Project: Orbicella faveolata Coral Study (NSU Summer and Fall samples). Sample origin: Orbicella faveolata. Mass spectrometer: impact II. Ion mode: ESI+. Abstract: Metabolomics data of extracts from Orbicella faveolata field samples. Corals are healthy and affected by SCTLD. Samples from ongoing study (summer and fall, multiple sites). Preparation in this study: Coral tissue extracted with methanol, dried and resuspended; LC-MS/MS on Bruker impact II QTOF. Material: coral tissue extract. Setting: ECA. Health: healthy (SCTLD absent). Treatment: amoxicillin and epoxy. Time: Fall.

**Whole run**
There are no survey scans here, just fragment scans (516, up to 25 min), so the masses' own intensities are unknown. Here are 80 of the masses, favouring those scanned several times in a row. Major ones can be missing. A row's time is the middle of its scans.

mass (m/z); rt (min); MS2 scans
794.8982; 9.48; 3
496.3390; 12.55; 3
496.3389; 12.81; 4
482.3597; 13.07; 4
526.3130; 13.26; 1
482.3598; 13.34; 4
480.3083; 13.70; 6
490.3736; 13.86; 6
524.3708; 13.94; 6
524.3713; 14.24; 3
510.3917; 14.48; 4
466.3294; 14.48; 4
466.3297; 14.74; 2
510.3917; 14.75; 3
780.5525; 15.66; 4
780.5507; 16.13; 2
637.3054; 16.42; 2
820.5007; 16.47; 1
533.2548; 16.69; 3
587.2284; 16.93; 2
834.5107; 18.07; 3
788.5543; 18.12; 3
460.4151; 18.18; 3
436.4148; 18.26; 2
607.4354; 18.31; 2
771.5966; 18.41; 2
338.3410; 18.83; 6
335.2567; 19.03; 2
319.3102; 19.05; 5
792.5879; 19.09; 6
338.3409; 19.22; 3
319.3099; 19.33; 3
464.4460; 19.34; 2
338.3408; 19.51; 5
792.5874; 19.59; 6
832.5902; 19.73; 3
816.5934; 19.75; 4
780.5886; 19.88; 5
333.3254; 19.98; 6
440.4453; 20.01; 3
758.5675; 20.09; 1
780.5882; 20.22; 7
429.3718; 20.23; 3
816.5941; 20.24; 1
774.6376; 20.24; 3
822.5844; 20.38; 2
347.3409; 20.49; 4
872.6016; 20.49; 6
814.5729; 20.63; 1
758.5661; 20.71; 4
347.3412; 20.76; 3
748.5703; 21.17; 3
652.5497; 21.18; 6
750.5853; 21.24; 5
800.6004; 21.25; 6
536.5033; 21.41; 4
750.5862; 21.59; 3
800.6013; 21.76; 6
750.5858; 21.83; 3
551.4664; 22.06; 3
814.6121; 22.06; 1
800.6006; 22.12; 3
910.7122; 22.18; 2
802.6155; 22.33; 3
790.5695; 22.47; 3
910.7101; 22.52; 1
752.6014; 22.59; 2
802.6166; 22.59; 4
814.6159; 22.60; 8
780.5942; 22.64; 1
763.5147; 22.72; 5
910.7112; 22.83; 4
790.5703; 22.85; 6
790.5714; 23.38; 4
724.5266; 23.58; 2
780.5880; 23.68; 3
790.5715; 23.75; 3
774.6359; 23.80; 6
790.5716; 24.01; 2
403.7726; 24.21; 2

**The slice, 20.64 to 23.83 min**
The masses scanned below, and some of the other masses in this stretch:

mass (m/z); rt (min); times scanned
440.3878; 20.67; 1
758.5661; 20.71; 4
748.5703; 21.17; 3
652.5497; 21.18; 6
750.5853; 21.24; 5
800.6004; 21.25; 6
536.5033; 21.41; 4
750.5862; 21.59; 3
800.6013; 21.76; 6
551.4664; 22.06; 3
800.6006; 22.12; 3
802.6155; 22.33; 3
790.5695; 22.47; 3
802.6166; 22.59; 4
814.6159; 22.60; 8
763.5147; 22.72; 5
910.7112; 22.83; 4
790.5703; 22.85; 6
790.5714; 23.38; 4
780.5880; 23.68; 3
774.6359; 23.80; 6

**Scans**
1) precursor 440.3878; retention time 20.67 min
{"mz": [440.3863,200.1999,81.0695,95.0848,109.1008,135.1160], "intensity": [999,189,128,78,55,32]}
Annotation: The ion is C30H50NO+. This scan alone may not settle the call.
Possible structures for C30H49NO [M+H]+ (probability):
  CC(C)=CCCC(C)C1CCC2(C)C3=C(CCC12C)C1(C)CCC(=NO)C(C)(C)C1CC3 (0.10)
  CC1=C2CC3C(CCC4CC(C)CCC43C)C2CCC2(C1)OC1CC(C)CN(C)C1C2C (0.07)
  C=C(C)C1CCC2(C=N)CCC3(C)C(CCC4C5(C)CCC(O)C(C)(C)C5CCC43C)C12 (0.05)
  other (0.78)
Annotated peaks:
  m/z 440.3863 precursor
  m/z 200.1999 C12H26NO+
  m/z 135.1160 C10H15+
  m/z 109.1008 C8H13+
  m/z 95.0848 C7H11+
  m/z 81.0695 C6H9+

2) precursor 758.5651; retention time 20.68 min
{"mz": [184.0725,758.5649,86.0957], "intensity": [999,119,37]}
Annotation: Likely the lipid PC 34:2 (C42H80NO8P, [M+H]+).

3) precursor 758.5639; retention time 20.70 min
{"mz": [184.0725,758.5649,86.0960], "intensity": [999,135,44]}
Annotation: Likely the lipid PC 34:2 (C42H80NO8P, [M+H]+).
Annotated peaks:
  m/z 758.5649 precursor
  m/z 86.0960 C5H12N+

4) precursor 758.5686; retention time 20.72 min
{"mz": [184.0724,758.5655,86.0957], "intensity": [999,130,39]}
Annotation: Likely the lipid PC 34:2 (C42H80NO8P, [M+H]+).

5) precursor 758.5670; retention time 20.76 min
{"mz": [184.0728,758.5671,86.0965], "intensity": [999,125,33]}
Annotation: Likely the lipid PC 34:2 (C42H80NO8P, [M+H]+).

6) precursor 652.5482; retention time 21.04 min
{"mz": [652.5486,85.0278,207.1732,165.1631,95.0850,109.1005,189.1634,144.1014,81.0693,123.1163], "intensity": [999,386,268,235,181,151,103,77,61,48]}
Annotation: Tentative composition C39H74NO6+. This scan alone may not settle the call.
Annotated peaks:
  m/z 652.5486 precursor
  m/z 207.1732 C14H23O+
  m/z 189.1634 C14H21+
  m/z 165.1631 C12H21+
  m/z 144.1014 C7H14NO2+
  m/z 123.1163 C9H15+
  m/z 109.1005 C8H13+
  m/z 95.0850 C7H11+
  m/z 85.0278 C4H5O2+
  m/z 81.0693 C6H9+

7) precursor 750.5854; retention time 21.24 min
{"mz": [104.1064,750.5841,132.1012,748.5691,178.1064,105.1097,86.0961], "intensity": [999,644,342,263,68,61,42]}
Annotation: C44H80NO8+; most likely C44H79NO8 as [M+H]+. No structure assigned. Class: Glycerolipids.
Annotated peaks:
  m/z 750.5841 precursor
  m/z 178.1064 C7H16NO4+
  m/z 132.1012 C6H14NO2+
  m/z 104.1064 C5H14NO+
  m/z 86.0961 C5H12N+

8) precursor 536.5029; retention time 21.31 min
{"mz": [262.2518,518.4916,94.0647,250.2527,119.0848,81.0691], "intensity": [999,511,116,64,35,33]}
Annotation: C34H66NO3+; most likely C34H65NO3 as [M+H]+. No structure assigned.
Annotated peaks:
  m/z 518.4916 C34H64NO2+ loss of H2O
  m/z 262.2518 C18H32N+
  m/z 250.2527 C17H32N+
  m/z 94.0647 C6H8N+

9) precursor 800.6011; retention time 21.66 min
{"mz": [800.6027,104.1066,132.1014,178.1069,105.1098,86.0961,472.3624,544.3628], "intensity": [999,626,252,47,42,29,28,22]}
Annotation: Tentative composition C48H82NO8+.
Annotated peaks:
  m/z 800.6027 precursor
  m/z 472.3624 C26H50NO6+
  m/z 178.1069 C7H16NO4+
  m/z 132.1014 C6H14NO2+
  m/z 104.1066 C5H14NO+
  m/z 86.0961 C5H12N+

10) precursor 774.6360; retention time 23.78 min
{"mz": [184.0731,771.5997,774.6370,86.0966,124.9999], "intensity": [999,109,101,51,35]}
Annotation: Lipid: PC O-36:1 (C44H88NO7P, [M+H]+).
Annotated peaks:
  m/z 774.6370 precursor
  m/z 86.0966 C5H12N+

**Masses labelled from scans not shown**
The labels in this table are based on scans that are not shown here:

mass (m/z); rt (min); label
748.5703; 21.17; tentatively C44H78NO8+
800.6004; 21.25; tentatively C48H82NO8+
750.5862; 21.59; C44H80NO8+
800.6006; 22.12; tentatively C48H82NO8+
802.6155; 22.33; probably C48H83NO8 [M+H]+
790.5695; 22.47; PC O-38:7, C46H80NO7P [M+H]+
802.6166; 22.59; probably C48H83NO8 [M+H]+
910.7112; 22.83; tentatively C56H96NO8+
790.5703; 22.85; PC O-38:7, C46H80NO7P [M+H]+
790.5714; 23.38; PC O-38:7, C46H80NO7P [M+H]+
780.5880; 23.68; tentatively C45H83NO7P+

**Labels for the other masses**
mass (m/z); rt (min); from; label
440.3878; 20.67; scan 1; probably C30H50NO+
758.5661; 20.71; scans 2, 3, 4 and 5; likely PC 34:2, C42H80NO8P [M+H]+
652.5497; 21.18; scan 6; tentatively C39H74NO6+
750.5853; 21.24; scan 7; probably C44H79NO8 [M+H]+
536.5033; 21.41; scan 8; probably C34H65NO3 [M+H]+
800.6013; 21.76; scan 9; tentatively C48H82NO8+
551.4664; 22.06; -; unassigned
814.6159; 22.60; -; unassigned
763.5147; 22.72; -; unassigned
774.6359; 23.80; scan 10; PC O-36:1, C44H88NO7P [M+H]+